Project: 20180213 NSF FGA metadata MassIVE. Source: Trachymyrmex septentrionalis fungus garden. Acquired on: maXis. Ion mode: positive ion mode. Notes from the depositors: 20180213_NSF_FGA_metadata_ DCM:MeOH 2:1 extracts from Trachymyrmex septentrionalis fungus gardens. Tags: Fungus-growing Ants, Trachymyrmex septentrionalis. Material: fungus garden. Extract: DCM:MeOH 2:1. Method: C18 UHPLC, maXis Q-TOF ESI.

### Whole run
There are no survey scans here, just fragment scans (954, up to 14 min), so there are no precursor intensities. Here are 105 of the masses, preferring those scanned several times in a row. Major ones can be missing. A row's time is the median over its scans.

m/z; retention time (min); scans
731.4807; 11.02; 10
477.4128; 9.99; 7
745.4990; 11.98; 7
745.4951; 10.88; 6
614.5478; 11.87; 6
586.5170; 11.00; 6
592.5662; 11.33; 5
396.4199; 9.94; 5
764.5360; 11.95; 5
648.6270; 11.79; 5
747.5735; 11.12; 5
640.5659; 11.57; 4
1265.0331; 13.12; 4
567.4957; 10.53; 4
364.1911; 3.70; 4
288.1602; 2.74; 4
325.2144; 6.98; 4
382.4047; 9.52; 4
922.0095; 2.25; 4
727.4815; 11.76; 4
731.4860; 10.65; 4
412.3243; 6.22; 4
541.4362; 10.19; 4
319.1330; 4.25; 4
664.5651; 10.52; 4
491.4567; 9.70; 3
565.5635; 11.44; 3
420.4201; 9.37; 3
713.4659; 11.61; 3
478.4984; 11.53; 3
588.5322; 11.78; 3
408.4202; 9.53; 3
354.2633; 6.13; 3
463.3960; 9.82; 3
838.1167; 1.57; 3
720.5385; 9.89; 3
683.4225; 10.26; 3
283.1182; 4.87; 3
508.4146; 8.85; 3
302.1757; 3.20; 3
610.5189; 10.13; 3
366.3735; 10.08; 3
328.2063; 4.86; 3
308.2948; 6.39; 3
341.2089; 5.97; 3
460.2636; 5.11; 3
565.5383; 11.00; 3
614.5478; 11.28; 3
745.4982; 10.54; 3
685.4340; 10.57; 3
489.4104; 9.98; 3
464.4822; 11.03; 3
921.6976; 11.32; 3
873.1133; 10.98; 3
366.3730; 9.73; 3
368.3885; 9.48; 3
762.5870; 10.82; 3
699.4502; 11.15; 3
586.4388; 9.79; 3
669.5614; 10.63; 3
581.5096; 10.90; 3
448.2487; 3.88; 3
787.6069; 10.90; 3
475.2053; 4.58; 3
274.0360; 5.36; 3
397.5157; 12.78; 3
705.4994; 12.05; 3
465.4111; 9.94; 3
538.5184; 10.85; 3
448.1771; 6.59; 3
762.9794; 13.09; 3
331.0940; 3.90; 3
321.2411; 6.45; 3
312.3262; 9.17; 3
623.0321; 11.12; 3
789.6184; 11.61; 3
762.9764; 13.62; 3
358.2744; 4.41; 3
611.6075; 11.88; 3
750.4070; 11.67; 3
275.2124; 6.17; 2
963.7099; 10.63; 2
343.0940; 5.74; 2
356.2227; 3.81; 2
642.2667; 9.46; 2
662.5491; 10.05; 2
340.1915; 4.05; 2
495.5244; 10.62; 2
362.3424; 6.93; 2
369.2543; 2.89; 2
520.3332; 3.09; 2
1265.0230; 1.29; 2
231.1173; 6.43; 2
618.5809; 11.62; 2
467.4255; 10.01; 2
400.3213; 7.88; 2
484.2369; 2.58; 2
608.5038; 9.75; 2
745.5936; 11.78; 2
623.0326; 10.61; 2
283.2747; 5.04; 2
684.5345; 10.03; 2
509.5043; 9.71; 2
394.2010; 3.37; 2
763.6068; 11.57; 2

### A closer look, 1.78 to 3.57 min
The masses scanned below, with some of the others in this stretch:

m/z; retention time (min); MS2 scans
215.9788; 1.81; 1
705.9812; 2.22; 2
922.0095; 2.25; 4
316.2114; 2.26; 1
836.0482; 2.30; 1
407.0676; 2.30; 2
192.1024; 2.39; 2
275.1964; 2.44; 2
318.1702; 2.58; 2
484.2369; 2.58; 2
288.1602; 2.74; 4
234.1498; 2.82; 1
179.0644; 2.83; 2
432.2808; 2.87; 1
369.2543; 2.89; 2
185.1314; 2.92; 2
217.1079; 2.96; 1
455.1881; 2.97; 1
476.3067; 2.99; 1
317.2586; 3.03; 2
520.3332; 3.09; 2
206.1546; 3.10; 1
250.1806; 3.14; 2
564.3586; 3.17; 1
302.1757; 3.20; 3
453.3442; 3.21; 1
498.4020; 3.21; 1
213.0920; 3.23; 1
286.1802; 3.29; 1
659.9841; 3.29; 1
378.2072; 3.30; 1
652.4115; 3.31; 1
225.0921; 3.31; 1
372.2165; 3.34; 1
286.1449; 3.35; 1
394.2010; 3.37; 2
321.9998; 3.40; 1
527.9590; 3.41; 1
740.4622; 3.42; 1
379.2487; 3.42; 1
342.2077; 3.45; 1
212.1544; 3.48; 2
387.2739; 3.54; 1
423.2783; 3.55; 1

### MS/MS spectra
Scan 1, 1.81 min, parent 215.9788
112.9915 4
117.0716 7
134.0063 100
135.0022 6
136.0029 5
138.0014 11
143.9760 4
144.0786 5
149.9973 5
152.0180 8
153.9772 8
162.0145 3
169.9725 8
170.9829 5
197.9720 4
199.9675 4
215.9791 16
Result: Tentatively 2-Benzothiazolesulfonic acid, O=S(=O)(O)c1nc2ccccc2s1 (C7H5NO3S2, [M+H]+). Estimated probability 0.70.
Fragment ions:
  215.9791 = C7H6NO3S2+ (precursor)
  169.9725 = C6H4NOS2+ (loss of CH2O2)
  153.9772 = C6H4NS2+ (loss of CH2O3)
  143.9760 = C4H2NO3S+ (loss of C3H4S)
  138.0014 = C6H4NOS+ (loss of CH2O2S)
  134.0063 = C7H4NS+ (loss of H2O3S)
Candidates for C7H5NO3S2 [M+H]+, with the chance of each:
  2-Benzothiazolesulfonic acid, O=S(=O)(O)c1nc2ccccc2s1 (70%)
  not listed (30%)

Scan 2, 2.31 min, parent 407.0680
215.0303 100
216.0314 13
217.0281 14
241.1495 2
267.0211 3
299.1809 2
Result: Formula candidates: C12H15N4O12+ 0.12.

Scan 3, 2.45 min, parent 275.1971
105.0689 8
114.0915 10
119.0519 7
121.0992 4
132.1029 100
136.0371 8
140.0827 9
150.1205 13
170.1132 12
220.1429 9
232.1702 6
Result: Tentatively 2-[bis(2-hydroxyethyl)amino]ethyl N-cyclohexylcarbamate, O=C(NC1CCCCC1)OCCN(CCO)CCO (C13H26N2O4, [M+H]+). Estimated probability 0.63.
Fragment ions:
  132.1029 = C6H14NO2+
  114.0915 = C6H12NO+
  105.0689 = C8H9+
Candidates for C13H26N2O4 [M+H]+, with the chance of each:
  2-[bis(2-hydroxyethyl)amino]ethyl N-cyclohexylcarbamate, O=C(NC1CCCCC1)OCCN(CCO)CCO (63%)
  not listed (37%)

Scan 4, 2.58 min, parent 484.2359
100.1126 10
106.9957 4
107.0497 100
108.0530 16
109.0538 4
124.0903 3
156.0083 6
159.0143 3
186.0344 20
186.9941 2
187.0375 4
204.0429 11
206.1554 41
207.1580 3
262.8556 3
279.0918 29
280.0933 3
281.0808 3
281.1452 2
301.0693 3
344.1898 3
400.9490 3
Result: By mass alone: 107.0497 C7H7O+, 100.1126 C6H14N+.

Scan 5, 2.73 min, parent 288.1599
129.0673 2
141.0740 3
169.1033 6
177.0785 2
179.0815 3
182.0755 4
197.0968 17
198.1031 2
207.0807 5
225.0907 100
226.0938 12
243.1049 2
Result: C17H22NO3+; most likely C17H18O3 as [M+NH4]+. No structure assigned. Estimated probability 0.90.
Fragment ions:
  225.0907 = C15H13O2+
  207.0807 = C15H11O+
  197.0968 = C14H13O+ (loss of C3H9NO2)

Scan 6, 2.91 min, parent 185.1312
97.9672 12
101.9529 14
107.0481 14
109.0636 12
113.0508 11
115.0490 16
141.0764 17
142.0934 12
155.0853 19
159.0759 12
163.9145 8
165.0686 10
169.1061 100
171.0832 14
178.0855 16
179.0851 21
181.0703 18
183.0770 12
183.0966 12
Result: By mass alone: 155.0853 C12H11+.

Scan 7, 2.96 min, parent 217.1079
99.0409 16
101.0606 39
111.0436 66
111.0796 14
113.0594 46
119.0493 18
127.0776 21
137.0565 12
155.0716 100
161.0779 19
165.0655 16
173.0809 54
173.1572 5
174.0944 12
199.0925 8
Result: Formula candidates: C11H13N4O+ 0.52. If right, neutral C11H12N4O, [M+H]+. Under C11H13N4O+: fragments: 173.0809 C9H9N4+, 119.0493 C8H7O+, 111.0796 C7H11O+.

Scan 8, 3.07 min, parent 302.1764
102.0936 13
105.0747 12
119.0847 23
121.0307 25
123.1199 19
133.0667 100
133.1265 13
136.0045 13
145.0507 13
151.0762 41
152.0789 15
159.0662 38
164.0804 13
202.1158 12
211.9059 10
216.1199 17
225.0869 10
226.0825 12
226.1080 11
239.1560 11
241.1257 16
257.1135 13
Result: Ion formula probably C18H24NO3+. A better scan would help confirm this. Much of the strong signal is not assigned to this ion.

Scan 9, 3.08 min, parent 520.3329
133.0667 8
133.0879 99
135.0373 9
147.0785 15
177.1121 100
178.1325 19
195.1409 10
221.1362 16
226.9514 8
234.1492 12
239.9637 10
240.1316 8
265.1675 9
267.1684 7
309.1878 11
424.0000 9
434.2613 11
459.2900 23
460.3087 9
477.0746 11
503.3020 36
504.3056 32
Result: Ion formula probably C22H50NO12+. Estimated probability 0.74.
Fragment ions:
  503.3020 = C22H47O12+ (loss of NH3)
  234.1492 = C14H20NO2+
  221.1362 = C10H21O5+
  177.1121 = C8H17O4+

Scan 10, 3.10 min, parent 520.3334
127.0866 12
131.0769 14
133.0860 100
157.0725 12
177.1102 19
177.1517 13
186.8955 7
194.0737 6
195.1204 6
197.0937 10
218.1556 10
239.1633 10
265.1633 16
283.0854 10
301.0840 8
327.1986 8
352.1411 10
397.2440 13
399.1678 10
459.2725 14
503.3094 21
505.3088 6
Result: Likely undecaethylene glycol, OCCOCCOCCOCCOCCOCCOCCOCCOCCOCCOCCO (C22H46O12, [M+NH4]+). Estimated probability 0.87.
Fragment ions:
  327.1986 = C14H31O8+ (piece *OCCOCCOCCOCCOCCOCCOCCO)
  265.1633 = C12H25O6+ (piece *CCOCCOCCOCCOCCOCCO)
  239.1633 = C14H23O3+
  177.1102 = C8H17O4+ (piece *CCOCCOCCOCCO)
  133.0860 = C6H13O3+ (piece *CCOCCOCCO)
Candidates for C22H46O12 [M+NH4]+, with the chance of each:
  undecaethylene glycol, OCCOCCOCCOCCOCCOCCOCCOCCOCCOCCOCCO (87%)
  not listed (13%)

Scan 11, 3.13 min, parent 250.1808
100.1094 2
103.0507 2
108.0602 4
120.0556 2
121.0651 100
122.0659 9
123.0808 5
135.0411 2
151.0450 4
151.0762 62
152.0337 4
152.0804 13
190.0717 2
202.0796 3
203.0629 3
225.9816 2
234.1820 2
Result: Ion formula probably C15H24NO2+. Estimated probability 0.83.
Fragment ions:
  151.0762 = C9H11O2+ (loss of C6H13N)
  123.0808 = C8H11O+
  121.0651 = C8H9O+

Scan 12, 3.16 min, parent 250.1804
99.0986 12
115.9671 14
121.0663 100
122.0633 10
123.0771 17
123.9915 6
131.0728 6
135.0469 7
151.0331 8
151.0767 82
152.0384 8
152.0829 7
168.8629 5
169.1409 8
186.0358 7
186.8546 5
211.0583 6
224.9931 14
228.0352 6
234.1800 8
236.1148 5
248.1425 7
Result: Ion formula probably C15H24NO2+. Much of the strong signal is not assigned to this ion.

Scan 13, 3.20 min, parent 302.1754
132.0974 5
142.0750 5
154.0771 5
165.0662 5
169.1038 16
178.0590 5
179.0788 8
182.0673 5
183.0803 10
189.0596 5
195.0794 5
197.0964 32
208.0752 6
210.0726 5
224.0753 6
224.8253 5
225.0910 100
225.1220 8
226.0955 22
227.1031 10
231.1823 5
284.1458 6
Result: Ion formula probably C18H24NO3+. Estimated probability 0.81.
Fragment ions:
  225.0910 = C15H13O2+
  197.0964 = C14H13O+
  183.0803 = C13H11O+

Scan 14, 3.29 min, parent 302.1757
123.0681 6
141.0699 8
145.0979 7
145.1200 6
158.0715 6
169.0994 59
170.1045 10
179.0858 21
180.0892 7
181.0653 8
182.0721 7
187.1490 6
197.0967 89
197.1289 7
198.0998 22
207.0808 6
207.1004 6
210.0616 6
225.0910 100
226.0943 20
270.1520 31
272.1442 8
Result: Ion formula probably C18H24NO3+. A better scan would help confirm this. Estimated probability 0.79.
Fragment ions:
  225.0910 = C15H13O2+
  207.1004 = C12H15O3+ (loss of C6H9N)
  207.0808 = C15H11O+
  197.0967 = C14H13O+
  187.1490 = C14H19+
  169.0994 = C13H13+
  141.0699 = C11H9+

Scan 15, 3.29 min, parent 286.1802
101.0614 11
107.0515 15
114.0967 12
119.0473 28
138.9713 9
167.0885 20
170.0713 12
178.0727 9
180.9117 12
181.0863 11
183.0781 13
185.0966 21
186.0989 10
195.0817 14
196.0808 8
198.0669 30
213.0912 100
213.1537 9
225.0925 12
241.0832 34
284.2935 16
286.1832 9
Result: Ion formula probably C18H24NO2+. Much of the strong signal is not assigned to this ion.

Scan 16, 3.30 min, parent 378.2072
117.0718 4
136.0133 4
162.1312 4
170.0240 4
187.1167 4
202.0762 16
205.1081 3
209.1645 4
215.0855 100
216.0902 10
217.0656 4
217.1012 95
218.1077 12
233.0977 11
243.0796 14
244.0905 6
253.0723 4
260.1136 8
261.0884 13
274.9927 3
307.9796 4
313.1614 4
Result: Ion formula probably C24H28NO3+. Estimated probability 0.55.
Fragment ions:
  261.0884 = C18H13O2+
  217.1012 = C17H13+
  215.0855 = C17H11+

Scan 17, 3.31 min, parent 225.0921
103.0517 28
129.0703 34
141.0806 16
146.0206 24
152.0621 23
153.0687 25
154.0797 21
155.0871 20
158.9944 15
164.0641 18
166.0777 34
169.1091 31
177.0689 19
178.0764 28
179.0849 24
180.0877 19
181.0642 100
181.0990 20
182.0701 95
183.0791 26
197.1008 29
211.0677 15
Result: Ion formula probably C15H13O2+. Much of the strong signal is not assigned to this ion.

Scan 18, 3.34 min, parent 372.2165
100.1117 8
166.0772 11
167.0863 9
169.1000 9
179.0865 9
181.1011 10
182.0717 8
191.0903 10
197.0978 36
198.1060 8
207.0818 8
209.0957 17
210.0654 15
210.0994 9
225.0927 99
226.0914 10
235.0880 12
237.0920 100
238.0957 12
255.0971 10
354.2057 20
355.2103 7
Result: Ion formula probably C22H30NO4+.

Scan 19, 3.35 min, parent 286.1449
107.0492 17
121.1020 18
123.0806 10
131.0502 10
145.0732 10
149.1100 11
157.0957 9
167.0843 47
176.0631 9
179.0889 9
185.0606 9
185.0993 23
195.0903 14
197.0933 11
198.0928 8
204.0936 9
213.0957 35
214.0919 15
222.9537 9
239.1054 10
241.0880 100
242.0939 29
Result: Ion formula probably C17H20NO3+.

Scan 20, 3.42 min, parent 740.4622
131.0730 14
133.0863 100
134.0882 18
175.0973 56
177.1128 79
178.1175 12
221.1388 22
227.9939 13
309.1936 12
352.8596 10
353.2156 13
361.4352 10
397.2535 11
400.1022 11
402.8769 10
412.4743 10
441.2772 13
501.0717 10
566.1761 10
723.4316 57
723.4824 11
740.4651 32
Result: Likely HO-PEG16-OH, OCCOCCOCCOCCOCCOCCOCCOCCOCCOCCOCCOCCOCCOCCOCCOCCO (C32H66O17, [M+NH4]+). Estimated probability 0.85.
Fragment ions:
  740.4651 = C32H70NO17+ (precursor)
  723.4316 = C32H67O17+ (loss of NH3)
  397.2535 = C29H33O+
  353.2156 = C16H33O8+ (piece *CCOCCOCCOCCOCCOCCOCCOCCO)
  221.1388 = C10H21O5+ (piece *CCOCCOCCOCCOCCO)
  177.1128 = C8H17O4+ (piece *CCOCCOCCOCCO)
  175.0973 = C8H15O4+
  133.0863 = C6H13O3+ (piece *CCOCCOCCO)
Candidates for C32H66O17 [M+NH4]+, with the chance of each:
  HO-PEG16-OH, OCCOCCOCCOCCOCCOCCOCCOCCOCCOCCOCCOCCOCCOCCOCCOCCO (85%)
  not listed (15%)

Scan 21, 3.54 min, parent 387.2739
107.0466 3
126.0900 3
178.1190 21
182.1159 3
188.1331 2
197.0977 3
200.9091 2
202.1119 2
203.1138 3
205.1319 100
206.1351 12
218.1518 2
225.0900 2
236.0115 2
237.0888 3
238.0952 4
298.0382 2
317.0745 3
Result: Ion formula probably C20H36N4NaO2+. Estimated probability 0.78.
Fragment ions:
  178.1190 = C9H17NNaO+

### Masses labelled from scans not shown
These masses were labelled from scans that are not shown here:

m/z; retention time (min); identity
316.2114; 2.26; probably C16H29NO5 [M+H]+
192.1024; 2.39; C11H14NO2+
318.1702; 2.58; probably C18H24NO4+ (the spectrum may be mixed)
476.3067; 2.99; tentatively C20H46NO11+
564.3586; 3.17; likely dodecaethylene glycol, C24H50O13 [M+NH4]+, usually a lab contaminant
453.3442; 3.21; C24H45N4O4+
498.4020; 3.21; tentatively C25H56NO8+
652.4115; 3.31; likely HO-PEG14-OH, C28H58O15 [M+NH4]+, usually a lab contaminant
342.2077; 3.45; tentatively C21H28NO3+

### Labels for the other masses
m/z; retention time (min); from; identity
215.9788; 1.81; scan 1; tentatively 2-Benzothiazolesulfonic acid, C7H5NO3S2 [M+H]+, usually a lab contaminant
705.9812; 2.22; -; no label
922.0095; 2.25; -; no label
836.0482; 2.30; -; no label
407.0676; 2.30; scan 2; no label
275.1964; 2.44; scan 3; tentatively 2-[bis(2-hydroxyethyl)amino]ethyl N-cyclohexylcarbamate, C13H26N2O4 [M+H]+, usually a lab contaminant
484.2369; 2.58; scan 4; no label
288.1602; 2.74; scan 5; probably C17H18O3 [M+NH4]+
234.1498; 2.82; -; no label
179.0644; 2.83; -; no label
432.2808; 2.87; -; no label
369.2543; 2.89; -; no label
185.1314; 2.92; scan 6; no label
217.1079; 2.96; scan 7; no label
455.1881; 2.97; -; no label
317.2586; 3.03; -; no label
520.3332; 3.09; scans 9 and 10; likely undecaethylene glycol, C22H46O12 [M+NH4]+, usually a lab contaminant
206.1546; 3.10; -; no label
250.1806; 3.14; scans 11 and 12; tentatively C15H24NO2+
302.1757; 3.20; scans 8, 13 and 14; tentatively C18H24NO3+ (the spectrum may be mixed)
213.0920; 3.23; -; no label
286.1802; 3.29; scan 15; tentatively C18H24NO2+ (the spectrum may be mixed)
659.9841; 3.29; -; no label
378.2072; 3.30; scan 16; tentatively C24H28NO3+
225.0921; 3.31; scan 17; tentatively C15H13O2+ (the spectrum may be mixed)
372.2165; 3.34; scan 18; tentatively C22H30NO4+
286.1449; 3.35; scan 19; tentatively C17H20NO3+
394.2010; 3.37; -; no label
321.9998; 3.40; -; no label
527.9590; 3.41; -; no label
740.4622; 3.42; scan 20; likely HO-PEG16-OH, C32H66O17 [M+NH4]+, usually a lab contaminant
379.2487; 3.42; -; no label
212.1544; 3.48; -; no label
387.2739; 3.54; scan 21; tentatively C20H36N4NaO2+
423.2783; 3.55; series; likely a PEG-type polymer or detergent, in a series with steps of C2H4O